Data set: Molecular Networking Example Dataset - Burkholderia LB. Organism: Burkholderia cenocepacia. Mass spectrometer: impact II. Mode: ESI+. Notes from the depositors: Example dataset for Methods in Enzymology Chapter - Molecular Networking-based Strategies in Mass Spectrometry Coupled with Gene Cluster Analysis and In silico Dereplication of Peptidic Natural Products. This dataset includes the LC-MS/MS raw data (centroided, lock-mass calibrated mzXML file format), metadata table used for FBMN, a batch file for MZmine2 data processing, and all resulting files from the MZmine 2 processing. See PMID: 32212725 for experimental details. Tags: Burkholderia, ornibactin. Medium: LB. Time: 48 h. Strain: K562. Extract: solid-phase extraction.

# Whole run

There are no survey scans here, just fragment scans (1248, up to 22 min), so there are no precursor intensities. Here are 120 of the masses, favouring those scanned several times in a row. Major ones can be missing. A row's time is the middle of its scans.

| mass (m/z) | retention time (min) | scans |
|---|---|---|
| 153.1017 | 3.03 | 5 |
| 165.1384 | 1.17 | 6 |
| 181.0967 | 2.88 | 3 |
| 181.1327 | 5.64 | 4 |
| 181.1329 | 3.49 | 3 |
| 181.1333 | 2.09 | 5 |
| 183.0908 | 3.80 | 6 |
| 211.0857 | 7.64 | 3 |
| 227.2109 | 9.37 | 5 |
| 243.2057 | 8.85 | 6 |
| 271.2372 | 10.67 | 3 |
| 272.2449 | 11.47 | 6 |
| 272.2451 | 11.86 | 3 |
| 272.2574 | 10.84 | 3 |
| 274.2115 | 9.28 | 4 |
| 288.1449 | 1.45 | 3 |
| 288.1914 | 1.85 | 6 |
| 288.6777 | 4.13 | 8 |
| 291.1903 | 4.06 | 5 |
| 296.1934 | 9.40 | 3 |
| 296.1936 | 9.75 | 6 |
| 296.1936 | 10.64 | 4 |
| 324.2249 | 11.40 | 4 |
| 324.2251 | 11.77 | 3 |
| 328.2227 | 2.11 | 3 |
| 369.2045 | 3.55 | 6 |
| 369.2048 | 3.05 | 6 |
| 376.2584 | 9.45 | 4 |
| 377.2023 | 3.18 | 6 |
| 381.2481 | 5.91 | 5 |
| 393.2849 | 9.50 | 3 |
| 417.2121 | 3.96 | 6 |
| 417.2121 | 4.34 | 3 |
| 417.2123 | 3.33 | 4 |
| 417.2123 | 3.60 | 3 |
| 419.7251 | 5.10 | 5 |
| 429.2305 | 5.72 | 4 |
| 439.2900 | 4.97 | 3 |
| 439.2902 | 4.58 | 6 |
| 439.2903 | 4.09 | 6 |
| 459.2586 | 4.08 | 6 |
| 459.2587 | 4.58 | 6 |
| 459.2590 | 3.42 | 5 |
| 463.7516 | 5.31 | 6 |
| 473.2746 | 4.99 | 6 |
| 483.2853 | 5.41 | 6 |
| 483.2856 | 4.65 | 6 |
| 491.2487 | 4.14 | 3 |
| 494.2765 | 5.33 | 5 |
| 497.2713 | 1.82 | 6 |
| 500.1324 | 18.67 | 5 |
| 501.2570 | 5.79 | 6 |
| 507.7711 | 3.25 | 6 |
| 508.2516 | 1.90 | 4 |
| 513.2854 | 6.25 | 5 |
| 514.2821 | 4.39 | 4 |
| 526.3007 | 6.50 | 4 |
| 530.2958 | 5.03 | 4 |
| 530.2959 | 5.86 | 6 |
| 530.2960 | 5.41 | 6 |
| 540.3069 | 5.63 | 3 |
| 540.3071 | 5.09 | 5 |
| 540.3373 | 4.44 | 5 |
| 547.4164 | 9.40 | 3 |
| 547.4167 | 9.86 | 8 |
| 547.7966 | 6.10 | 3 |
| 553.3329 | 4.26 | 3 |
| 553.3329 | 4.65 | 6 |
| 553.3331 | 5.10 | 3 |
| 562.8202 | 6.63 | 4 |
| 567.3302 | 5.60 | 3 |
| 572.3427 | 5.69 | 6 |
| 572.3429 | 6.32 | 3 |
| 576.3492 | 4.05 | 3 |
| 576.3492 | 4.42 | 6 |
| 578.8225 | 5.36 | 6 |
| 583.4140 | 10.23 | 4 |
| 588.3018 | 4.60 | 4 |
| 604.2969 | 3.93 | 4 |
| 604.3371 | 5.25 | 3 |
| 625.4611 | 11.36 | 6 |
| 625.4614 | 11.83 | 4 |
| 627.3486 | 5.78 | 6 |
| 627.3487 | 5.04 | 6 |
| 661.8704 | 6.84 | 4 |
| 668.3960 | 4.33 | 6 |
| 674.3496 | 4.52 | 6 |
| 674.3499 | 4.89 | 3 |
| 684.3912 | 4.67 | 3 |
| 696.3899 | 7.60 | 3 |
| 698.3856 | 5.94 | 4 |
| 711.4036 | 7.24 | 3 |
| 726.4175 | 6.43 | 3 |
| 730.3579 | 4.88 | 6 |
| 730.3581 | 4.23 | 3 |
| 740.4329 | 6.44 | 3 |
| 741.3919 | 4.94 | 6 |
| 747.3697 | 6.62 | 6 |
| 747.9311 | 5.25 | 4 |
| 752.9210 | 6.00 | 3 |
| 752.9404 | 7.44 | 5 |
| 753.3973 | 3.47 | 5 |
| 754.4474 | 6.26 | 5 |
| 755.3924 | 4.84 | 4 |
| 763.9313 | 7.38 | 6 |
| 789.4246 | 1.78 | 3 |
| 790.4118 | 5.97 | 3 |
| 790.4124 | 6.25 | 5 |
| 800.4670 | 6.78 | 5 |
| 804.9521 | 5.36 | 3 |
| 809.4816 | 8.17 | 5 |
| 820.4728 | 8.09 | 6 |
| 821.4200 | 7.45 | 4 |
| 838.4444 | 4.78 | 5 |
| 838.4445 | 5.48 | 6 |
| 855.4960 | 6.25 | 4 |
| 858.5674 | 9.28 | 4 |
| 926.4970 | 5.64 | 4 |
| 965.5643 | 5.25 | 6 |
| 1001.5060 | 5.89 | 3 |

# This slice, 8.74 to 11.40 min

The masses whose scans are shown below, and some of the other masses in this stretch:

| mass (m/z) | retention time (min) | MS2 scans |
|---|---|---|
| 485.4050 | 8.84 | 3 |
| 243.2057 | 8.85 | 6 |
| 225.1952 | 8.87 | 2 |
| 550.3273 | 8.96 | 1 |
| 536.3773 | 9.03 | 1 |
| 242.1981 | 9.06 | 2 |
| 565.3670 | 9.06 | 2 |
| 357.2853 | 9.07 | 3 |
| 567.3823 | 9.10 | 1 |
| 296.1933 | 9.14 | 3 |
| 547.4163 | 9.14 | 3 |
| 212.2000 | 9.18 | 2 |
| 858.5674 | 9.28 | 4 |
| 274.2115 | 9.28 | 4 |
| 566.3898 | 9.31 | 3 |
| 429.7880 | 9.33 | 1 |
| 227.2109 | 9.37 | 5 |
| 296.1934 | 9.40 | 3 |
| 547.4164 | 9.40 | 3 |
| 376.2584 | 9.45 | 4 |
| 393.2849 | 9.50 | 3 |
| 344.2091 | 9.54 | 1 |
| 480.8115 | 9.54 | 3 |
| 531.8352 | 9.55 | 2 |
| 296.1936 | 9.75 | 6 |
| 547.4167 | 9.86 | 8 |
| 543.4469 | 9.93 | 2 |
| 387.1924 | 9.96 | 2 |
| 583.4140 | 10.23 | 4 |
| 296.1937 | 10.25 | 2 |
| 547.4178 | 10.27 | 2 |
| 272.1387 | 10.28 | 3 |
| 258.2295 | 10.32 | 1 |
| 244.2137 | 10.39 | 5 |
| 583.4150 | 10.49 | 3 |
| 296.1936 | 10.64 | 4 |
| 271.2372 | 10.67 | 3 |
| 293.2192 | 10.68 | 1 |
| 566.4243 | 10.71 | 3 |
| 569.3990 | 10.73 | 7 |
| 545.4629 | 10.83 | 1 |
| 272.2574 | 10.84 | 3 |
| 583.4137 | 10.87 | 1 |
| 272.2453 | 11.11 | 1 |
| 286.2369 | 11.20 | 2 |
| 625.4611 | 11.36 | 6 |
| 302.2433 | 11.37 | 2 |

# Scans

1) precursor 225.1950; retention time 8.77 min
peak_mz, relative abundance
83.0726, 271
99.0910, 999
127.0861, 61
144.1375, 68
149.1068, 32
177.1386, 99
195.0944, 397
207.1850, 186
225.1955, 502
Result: C13H25N2O+; most likely C13H24N2O as [M+H]+. No structure assigned. (p = 0.71).
Candidates for C13H24N2O [M+H]+, with the chance of each:
- N-(cyclopentylideneamino)octanamide, CCCCCCCC(=O)NN=C1CCCC1, p=0.10
- CCCC(CCC)C(=O)NN=C1CCCC1 (in silico), p=0.03
- other, p=0.87
Peak assignments:
- 99.0910 C5H11N2+ (loss of C8H14O)
- 127.0861 C6H11N2O+ (loss of C7H14)
- 144.1375 C8H18NO+ (loss of C5H7N)
- 177.1386 C11H17N2+
- 207.1850 C13H23N2+ (loss of H2O)
- 225.1955 C13H25N2O+ (precursor)

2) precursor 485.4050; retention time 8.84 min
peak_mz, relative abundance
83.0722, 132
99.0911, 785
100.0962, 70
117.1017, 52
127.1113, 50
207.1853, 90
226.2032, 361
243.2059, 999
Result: Possibly a dimer of the ion at 243.2059. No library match. Ranked ion formulas (unconfirmed): C31H53N2O2+, score 0.13. Fragments with one fitting formula: 117.1017 C5H13N2O+, 99.0911 C5H11N2+.

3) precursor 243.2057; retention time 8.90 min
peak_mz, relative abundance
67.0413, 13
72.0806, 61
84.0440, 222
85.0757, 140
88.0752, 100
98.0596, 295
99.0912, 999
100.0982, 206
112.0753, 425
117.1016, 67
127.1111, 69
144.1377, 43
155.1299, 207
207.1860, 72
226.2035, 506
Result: The ion is C13H27N2O2+. Another ion of the same compound would help confirm this. (p = 0.95).
Peak assignments:
- 72.0806 C4H10N+ (loss of C9H17NO2)
- 84.0440 C4H6NO+ (loss of C9H21NO)
- 85.0757 C4H9N2+ (loss of C9H18O2)
- 88.0752 C4H10NO+ (loss of C9H17NO)
- 98.0596 C5H8NO+ (loss of C8H19NO)
- 99.0912 C5H11N2+ (loss of C8H16O2)
- 112.0753 C6H10NO+ (loss of C7H17NO)
- 117.1016 C5H13N2O+ (loss of C8H14O)
- 127.1111 C8H15O+ (loss of C5H12N2O)
- 144.1377 C8H18NO+ (loss of C5H9NO)
- 207.1860 C13H23N2+ (loss of 2 H2O)

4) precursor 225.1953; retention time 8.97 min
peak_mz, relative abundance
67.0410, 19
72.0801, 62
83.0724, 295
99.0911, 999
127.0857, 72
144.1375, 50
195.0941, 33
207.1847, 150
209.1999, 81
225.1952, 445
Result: The ion is C13H25N2O+. (p = 0.98).
Peak assignments:
- 72.0801 C4H10N+ (loss of C9H15NO)
- 99.0911 C5H11N2+ (loss of C8H14O)
- 127.0857 C6H11N2O+ (loss of C7H14)
- 144.1375 C8H18NO+ (loss of C5H7N)
- 207.1847 C13H23N2+ (loss of H2O)
- 225.1952 C13H25N2O+ (precursor)

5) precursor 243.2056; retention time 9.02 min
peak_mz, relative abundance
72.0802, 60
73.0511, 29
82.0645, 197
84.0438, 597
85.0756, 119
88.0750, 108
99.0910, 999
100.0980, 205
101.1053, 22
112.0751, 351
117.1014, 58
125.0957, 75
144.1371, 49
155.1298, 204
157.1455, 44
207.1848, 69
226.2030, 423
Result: The ion is C13H27N2O2+. Another ion of the same compound would help confirm this. (p = 0.95).
Peak assignments:
- 72.0802 C4H10N+ (loss of C9H17NO2)
- 82.0645 C5H8N+ (loss of C8H19NO2)
- 84.0438 C4H6NO+ (loss of C9H21NO)
- 85.0756 C4H9N2+ (loss of C9H18O2)
- 88.0750 C4H10NO+ (loss of C9H17NO)
- 99.0910 C5H11N2+ (loss of C8H16O2)
- 112.0751 C6H10NO+ (loss of C7H17NO)
- 117.1014 C5H13N2O+ (loss of C8H14O)
- 125.0957 C8H13O+ (loss of C5H14N2O)
- 144.1371 C8H18NO+ (loss of C5H9NO)
- 207.1848 C13H23N2+ (loss of 2 H2O)

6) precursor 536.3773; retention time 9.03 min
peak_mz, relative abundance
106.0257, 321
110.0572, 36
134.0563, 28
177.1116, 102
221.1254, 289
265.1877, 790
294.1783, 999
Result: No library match. Ranked ion formulas (unconfirmed): C27H54NO9+, score 0.31.

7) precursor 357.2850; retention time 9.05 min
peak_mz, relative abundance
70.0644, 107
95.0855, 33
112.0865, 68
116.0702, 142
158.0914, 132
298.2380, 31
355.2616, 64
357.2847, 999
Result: C18H37N4O3+; most likely C18H36N4O3 as [M+H]+. No structure assigned. (p = 0.97).
Peak assignments:
- 70.0644 C4H8N+
- 95.0855 C7H11+
- 112.0865 C5H10N3+
- 116.0702 C5H10NO2+
- 158.0914 C6H12N3O2+ (loss of C12H25NO)
- 298.2380 C17H32NO3+ (loss of CH5N3)
- 357.2847 C18H37N4O3+ (precursor)

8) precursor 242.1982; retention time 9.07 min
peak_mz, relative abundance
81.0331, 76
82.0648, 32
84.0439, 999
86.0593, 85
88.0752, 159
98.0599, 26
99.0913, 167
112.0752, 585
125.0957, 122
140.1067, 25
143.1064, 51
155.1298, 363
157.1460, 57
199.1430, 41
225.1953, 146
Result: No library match. No confident formula. Fragments with one fitting formula: 99.0913 C5H11N2+.

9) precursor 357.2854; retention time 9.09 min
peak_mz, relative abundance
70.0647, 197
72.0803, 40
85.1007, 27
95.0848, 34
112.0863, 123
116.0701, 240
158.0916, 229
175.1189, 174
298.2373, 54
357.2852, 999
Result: [M+H]+ of C18H36N4O3. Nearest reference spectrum Arg-C12:0, NC(N)=NCCCC(NC(=O)CCCCCCCCCCC)C(=O)O; the fit is partial, so an isomer is as likely. Branching and double-bond position are not determined by this spectrum.
Peak assignments:
- 70.0647 C4H8N+
- 72.0803 C4H10N+
- 85.1007 C6H13+
- 95.0848 C7H11+
- 112.0863 C5H10N3+
- 116.0701 C5H10NO2+
- 158.0916 C6H12N3O2+ (loss of C12H25NO)
- 175.1189 C6H15N4O2+ (loss of C12H22O)
- 298.2373 C17H32NO3+ (loss of CH5N3)
- 357.2852 C18H37N4O3+ (precursor)

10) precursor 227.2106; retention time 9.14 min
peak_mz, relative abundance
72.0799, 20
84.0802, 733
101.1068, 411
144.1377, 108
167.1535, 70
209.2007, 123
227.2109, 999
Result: The ion is C13H27N2O+. (p = 1.00).
Peak assignments:
- 84.0802 C5H10N+ (loss of C8H17NO)
- 101.1068 C5H13N2+ (loss of C8H14O)
- 144.1377 C8H18NO+ (loss of C5H9N)
- 167.1535 C10H19N2+ (loss of C3H8O)
- 209.2007 C13H25N2+ (loss of H2O)
- 227.2109 C13H27N2O+ (precursor)

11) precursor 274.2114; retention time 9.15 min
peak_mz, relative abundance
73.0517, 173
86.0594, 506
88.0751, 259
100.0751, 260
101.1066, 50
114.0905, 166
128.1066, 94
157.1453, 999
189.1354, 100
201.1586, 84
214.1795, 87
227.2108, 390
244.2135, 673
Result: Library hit: Fragin; C13H27N3O3; [M+H]+; CCCCCCCC(=O)NCC(C(C)C)[N+]([O-])=NO. Stereochemistry is not determined.
Peak assignments:
- 86.0594 C4H8NO+ (loss of C9H20N2O2)
- 88.0751 C4H10NO+ (loss of C9H18N2O2)
- 100.0751 C5H10NO+ (loss of C8H18N2O2)
- 101.1066 C5H13N2+ (loss of C8H15NO3)
- 114.0905 C6H12NO+ (loss of C7H16N2O2)
- 128.1066 C7H14NO+ (loss of C6H14N2O2)
- 201.1586 C10H21N2O2+ (loss of C3H7NO)
- 214.1795 C12H24NO2+ (loss of CH4N2O)

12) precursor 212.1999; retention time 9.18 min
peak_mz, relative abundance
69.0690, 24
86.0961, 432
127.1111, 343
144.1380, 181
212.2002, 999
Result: C13H26NO+; most likely C13H25NO as [M+H]+. No structure assigned. (p = 0.93).
Candidates for C13H25NO [M+H]+, with the chance of each:
- 8-(cyclopentylamino)octan-2-one, CC(=O)CCCCCCNC1CCCC1, p=0.43
- N-cyclopentyloctanamide, CCCCCCCC(=O)NC1CCCC1, p=0.05
- other, p=0.52
Peak assignments:
- 69.0690 C5H9+ (loss of C8H17NO)
- 86.0961 C5H12N+ (loss of C8H14O)
- 127.1111 C8H15O+ (loss of C5H11N)
- 144.1380 C8H18NO+ (loss of C5H8)
- 212.2002 C13H26NO+ (precursor)

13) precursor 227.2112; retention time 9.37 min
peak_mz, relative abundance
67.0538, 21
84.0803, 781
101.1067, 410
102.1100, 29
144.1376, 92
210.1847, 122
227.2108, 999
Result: The ion is C13H27N2O+. (p = 1.00).
Peak assignments:
- 84.0803 C5H10N+ (loss of C8H17NO)
- 101.1067 C5H13N2+ (loss of C8H14O)
- 144.1376 C8H18NO+ (loss of C5H9N)
- 210.1847 C13H24NO+ (loss of NH3)
- 227.2108 C13H27N2O+ (precursor)

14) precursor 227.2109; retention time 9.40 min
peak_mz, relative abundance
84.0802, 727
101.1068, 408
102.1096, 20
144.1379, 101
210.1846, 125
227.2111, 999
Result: C13H27N2O+; most likely C13H26N2O as [M+H]+. No structure assigned. (p = 0.97).
Candidates for C13H26N2O [M+H]+, with the chance of each:
- N-(pyrrolidin-2-ylmethyl)octanamide, CCCCCCCC(=O)NCC1CCCN1, p=0.13
- other, p=0.87
Peak assignments:
- 84.0802 C5H10N+ (loss of C8H17NO)
- 101.1068 C5H13N2+ (loss of C8H14O)
- 144.1379 C8H18NO+ (loss of C5H9N)
- 210.1846 C13H24NO+ (loss of NH3)
- 227.2111 C13H27N2O+ (precursor)

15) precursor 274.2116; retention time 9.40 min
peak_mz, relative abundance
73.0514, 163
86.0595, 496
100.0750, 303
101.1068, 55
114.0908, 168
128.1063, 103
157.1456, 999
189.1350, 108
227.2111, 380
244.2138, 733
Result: C13H27N3O3, [M+H]+: Fragin or an isomer (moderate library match). CCCCCCCC(=O)NCC(C(C)C)[N+]([O-])=NO. Compound class: Organonitrogen compounds.
Peak assignments:
- 86.0595 C4H8NO+ (loss of C9H20N2O2)
- 100.0750 C5H10NO+ (loss of C8H18N2O2)
- 101.1068 C5H13N2+ (loss of C8H15NO3)
- 114.0908 C6H12NO+ (loss of C7H16N2O2)
- 128.1063 C7H14NO+ (loss of C6H14N2O2)

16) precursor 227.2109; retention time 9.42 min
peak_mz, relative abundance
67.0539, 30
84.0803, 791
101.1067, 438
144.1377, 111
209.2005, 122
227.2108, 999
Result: The ion is C13H27N2O+. (p = 1.00).
Peak assignments:
- 84.0803 C5H10N+ (loss of C8H17NO)
- 101.1067 C5H13N2+ (loss of C8H14O)
- 144.1377 C8H18NO+ (loss of C5H9N)
- 209.2005 C13H25N2+ (loss of H2O)
- 227.2108 C13H27N2O+ (precursor)

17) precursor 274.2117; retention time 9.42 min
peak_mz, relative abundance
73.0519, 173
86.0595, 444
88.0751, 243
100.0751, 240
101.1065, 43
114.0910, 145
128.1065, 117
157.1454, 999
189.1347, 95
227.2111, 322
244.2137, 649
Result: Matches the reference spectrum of Fragin. Formula C13H27N3O3, ion [M+H]+, structure CCCCCCCC(=O)NCC(C(C)C)[N+]([O-])=NO.
Peak assignments:
- 86.0595 C4H8NO+ (loss of C9H20N2O2)
- 88.0751 C4H10NO+ (loss of C9H18N2O2)
- 100.0751 C5H10NO+ (loss of C8H18N2O2)
- 101.1065 C5H13N2+ (loss of C8H15NO3)
- 114.0910 C6H12NO+ (loss of C7H16N2O2)
- 128.1065 C7H14NO+ (loss of C6H14N2O2)

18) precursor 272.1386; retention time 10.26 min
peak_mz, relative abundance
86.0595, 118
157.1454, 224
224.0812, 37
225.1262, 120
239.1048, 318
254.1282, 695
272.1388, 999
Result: C15H18N3O2+; most likely C15H17N3O2 as [M+H]+. No structure assigned. (p = 0.93).
Peak assignments:
- 86.0595 C4H8NO+ (loss of C11H10N2O)
- 224.0812 C13H10N3O+
- 254.1282 C15H16N3O+ (loss of H2O)
- 272.1388 C15H18N3O2+ (precursor)

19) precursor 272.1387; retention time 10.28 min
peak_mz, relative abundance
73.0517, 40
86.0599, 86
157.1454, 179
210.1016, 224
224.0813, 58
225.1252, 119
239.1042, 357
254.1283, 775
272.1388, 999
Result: C15H18N3O2+; most likely C15H17N3O2 as [M+H]+. No structure assigned. (p = 0.95).
Peak assignments:
- 86.0599 C4H8NO+ (loss of C11H10N2O)
- 210.1016 C13H12N3+ (loss of C2H6O2)
- 224.0813 C13H10N3O+
- 254.1283 C15H16N3O+ (loss of H2O)
- 272.1388 C15H18N3O2+ (precursor)

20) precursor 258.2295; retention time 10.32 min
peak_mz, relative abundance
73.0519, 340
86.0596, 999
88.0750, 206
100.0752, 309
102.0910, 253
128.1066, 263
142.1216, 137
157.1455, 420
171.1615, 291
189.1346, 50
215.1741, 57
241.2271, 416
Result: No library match. No confident formula.

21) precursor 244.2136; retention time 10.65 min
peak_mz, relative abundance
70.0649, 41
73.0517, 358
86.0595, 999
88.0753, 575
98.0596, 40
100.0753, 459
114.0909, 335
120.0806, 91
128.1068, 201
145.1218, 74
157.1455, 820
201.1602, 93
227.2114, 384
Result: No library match. No confident formula.

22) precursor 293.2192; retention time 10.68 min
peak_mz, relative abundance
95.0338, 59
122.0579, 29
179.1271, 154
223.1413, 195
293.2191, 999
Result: C15H30N2NaO2+; most likely C15H30N2O2 as [M+Na]+. No structure assigned. Another ion of the same compound would help confirm this. (p = 0.71).
Peak assignments:
- 223.1413 C10H20N2NaO2+ (loss of C5H10)
- 293.2191 C15H30N2NaO2+ (precursor)

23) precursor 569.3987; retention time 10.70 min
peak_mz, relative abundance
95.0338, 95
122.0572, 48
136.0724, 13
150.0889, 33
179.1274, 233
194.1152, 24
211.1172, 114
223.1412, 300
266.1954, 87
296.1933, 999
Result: Best ion formula, uncertain: C26H54N6NaO6+. (p = 0.76).
Peak assignments:
- 122.0572 C5H9NNaO+

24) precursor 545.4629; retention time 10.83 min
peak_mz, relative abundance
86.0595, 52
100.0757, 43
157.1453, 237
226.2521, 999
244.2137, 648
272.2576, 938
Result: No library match. Ranked ion formulas (unconfirmed): C34H61N2O3+, score 0.13. Fragments with one fitting formula: 86.0595 C4H8NO+.

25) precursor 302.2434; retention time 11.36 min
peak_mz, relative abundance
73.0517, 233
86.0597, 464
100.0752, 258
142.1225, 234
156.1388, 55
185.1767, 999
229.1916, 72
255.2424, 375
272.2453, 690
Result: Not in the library, but it fragments like Fragin (CCCCCCCC(=O)NCC(C(C)C)[N+]([O-])=NO) offset by +28.0313 = +C2H4. 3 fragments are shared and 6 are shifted. That gives C15H31N3O3 ([M+H]+). Reads as C2H4 more (chain two carbons longer, or two methyls). Treat the relationship as a lead only.
Peak assignments:
- 86.0597 C4H8NO+
- 100.0752 C5H10NO+
- 142.1225 C8H16NO+ (loss of C7H16N2O2)
- 156.1388 C9H18NO+ (loss of C6H14N2O2)
- 229.1916 C12H25N2O2+ (loss of C3H7NO)

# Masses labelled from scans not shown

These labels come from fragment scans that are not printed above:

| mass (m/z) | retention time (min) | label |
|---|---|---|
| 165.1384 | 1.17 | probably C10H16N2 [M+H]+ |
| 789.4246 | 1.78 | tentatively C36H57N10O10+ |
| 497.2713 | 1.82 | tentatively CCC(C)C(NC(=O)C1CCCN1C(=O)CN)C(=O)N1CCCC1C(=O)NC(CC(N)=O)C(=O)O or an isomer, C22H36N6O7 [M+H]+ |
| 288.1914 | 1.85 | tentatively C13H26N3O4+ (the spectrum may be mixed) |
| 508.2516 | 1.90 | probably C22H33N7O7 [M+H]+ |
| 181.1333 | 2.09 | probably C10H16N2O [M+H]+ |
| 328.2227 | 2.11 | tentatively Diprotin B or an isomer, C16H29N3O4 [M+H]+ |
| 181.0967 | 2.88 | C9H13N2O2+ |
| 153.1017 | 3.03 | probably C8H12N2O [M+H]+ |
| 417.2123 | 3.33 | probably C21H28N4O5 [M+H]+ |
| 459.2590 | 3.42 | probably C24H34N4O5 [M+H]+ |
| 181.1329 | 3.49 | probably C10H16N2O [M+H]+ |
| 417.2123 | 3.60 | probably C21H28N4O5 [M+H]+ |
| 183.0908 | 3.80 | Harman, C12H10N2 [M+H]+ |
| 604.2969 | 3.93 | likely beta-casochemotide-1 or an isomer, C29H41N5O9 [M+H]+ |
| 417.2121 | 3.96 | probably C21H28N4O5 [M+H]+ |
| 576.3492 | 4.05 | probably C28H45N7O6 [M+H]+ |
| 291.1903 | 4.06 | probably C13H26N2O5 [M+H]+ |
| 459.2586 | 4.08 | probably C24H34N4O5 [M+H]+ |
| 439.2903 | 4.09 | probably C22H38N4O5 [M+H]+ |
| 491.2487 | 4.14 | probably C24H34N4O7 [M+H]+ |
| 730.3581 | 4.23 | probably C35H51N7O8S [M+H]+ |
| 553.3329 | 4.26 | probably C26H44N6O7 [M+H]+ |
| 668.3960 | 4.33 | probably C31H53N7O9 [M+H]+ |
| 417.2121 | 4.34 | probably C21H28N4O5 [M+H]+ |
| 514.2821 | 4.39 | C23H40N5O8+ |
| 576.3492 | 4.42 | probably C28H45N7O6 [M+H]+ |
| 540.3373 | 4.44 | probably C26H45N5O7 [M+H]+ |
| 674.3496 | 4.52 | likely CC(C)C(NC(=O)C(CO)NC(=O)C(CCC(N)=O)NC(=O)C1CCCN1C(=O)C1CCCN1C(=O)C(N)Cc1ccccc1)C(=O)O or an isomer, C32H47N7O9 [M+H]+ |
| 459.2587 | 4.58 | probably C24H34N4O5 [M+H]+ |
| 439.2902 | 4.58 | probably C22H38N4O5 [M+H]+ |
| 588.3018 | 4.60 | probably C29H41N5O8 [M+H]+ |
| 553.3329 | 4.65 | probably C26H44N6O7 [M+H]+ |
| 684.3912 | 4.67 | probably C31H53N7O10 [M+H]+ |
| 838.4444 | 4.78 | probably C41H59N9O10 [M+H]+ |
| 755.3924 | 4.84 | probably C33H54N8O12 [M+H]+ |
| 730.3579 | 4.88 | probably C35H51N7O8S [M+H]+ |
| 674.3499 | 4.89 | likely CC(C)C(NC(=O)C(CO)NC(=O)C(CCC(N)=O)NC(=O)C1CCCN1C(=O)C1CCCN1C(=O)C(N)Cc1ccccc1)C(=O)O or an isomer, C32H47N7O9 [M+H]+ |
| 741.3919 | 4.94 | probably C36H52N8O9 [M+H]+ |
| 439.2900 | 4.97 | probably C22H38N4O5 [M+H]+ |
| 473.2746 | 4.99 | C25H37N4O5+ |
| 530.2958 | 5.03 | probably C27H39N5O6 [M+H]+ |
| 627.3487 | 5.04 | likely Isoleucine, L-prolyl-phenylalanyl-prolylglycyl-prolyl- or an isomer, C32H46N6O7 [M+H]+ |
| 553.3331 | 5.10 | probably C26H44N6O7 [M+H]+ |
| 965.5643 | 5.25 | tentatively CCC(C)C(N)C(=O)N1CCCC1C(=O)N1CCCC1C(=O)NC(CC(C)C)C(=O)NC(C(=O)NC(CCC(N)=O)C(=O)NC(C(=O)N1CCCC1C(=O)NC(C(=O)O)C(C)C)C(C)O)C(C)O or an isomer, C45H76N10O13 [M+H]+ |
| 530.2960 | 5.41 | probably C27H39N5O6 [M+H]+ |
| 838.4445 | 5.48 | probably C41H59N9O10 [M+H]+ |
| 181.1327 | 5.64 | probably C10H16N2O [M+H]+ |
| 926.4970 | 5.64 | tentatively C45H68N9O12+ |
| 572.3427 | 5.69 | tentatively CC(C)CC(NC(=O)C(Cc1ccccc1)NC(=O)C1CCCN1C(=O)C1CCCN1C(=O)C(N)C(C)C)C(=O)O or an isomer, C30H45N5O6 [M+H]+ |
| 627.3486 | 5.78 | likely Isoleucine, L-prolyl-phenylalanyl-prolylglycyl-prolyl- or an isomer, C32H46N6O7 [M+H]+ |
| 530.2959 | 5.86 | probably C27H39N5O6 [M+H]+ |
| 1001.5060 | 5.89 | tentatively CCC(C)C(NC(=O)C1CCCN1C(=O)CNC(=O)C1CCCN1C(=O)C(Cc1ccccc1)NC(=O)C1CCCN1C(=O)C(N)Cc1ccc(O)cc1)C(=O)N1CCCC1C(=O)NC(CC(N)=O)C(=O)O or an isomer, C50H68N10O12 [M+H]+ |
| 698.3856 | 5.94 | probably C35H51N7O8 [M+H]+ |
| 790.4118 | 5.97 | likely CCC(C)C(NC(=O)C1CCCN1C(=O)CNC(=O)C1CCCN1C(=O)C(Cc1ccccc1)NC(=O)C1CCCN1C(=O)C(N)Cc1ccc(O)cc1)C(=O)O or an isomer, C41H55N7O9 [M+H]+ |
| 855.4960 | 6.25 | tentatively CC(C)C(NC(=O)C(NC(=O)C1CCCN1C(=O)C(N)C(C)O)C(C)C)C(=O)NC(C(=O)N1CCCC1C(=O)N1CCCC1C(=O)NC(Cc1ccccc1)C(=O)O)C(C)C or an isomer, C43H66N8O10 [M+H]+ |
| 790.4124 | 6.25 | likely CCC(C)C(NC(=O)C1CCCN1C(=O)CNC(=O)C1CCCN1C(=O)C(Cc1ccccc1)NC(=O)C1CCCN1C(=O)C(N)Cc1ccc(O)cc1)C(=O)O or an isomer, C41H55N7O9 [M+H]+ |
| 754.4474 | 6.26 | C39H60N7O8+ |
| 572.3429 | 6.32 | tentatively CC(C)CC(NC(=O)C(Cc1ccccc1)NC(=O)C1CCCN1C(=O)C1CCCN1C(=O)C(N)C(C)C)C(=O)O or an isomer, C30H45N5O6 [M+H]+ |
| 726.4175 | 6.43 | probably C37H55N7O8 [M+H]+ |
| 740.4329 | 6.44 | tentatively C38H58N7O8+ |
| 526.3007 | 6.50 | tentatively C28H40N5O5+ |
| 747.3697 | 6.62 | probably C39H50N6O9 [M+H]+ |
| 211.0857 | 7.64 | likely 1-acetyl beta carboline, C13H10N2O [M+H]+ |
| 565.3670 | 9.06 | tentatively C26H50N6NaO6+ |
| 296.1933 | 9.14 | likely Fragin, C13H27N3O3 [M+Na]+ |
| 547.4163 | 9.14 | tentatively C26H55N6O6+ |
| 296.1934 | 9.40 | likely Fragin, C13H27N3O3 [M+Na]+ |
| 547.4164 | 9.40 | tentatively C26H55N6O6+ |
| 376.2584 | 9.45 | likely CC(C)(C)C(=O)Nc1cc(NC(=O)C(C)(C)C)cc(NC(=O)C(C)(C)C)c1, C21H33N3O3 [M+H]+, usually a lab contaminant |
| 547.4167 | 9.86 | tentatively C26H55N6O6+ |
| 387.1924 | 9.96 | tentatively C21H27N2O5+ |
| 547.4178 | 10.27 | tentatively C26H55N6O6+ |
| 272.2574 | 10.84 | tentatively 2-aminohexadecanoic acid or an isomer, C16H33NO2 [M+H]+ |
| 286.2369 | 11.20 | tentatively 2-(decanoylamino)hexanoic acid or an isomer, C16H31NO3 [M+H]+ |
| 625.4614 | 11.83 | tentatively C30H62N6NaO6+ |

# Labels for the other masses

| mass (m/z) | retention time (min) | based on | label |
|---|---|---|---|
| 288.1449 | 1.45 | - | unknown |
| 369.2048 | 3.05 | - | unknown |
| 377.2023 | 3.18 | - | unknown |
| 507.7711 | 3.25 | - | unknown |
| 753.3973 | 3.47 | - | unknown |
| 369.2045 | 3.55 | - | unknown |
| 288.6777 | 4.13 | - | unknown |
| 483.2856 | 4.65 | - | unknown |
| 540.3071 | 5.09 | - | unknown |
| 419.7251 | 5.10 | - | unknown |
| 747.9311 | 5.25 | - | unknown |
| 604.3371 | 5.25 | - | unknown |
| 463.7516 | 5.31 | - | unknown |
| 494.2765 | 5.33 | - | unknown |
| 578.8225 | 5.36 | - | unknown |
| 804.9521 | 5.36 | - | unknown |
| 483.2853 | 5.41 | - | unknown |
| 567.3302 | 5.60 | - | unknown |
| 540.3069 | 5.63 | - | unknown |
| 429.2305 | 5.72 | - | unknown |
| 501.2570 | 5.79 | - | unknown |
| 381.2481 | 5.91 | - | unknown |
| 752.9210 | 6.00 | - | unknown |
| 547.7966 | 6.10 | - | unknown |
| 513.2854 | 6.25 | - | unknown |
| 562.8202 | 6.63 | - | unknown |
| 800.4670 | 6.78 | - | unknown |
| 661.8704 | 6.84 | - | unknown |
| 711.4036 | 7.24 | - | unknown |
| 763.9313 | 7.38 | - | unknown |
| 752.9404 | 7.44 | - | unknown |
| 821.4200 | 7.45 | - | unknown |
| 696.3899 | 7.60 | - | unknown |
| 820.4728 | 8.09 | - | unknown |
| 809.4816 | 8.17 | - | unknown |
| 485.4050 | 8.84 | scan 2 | unknown |
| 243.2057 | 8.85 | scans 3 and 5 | probably C13H27N2O2+ |
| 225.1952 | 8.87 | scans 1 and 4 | probably C13H24N2O [M+H]+ |
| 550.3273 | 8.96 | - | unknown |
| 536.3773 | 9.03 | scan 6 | unknown |
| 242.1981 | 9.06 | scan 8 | unknown |
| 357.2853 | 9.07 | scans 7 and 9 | tentatively Arg-C12:0 or an isomer, C18H36N4O3 [M+H]+ |
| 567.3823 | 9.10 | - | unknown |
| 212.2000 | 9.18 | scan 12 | probably C13H25NO [M+H]+ |
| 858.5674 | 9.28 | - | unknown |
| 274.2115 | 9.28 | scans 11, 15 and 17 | putatively Fragin, C13H27N3O3 [M+H]+ |
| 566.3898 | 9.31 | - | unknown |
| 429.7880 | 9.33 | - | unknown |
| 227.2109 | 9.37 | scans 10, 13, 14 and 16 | probably C13H26N2O [M+H]+ |
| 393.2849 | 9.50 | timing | probably [M+NH4]+ of the molecule that gives 376.2584 (C21H33N3O3), usually a lab contaminant |
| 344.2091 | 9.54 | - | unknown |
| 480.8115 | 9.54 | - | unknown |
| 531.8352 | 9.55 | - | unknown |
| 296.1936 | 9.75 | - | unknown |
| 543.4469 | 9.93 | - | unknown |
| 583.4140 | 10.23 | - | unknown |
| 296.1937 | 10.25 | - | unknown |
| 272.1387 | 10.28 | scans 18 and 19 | probably C15H17N3O2 [M+H]+ |
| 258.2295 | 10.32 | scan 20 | unknown |
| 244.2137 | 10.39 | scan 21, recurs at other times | unknown (perhaps background, or a peak's tail) |
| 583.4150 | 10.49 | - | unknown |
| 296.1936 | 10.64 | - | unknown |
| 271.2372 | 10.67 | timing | probably [M+H]+ of the molecule that gives 293.2192 (C15H30N2O2) |
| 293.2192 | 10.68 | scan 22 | probably C15H30N2O2 [M+Na]+ |
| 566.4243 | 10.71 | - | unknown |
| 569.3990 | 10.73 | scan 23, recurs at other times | tentatively C26H54N6NaO6+ (perhaps background, or a peak's tail) |
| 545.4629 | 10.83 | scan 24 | unknown |
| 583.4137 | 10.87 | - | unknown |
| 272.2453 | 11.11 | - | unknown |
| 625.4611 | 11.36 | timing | probably [2M+Na]+ of the molecule that gives 302.2433 (C15H31N3O3) |
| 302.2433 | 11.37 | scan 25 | probably C15H31N3O3 [M+H]+ |
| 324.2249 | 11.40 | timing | probably [M+Na]+ of the molecule that gives 302.2433 (C15H31N3O3) |
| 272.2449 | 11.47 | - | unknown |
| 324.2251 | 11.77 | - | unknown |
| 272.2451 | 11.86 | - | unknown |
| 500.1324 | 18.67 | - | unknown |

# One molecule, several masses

- At 9.45 min, 2 masses probably come from one molecule, likely CC(C)(C)C(=O)Nc1cc(NC(=O)C(C)(C)C)cc(NC(=O)C(C)(C)C)c1 (C21H33N3O3), usually a lab contaminant: 376.2584 [M+H]+ and 393.2849 [M+NH4]+.
- At 10.68 min, 2 masses probably come from one molecule, C15H30N2O2: 293.2192 [M+Na]+ and 271.2372 [M+H]+.
- At 11.37 min, 3 masses probably come from one molecule, C15H31N3O3: 302.2433 [M+H]+, 324.2249 [M+Na]+ and 625.4611 [2M+Na]+.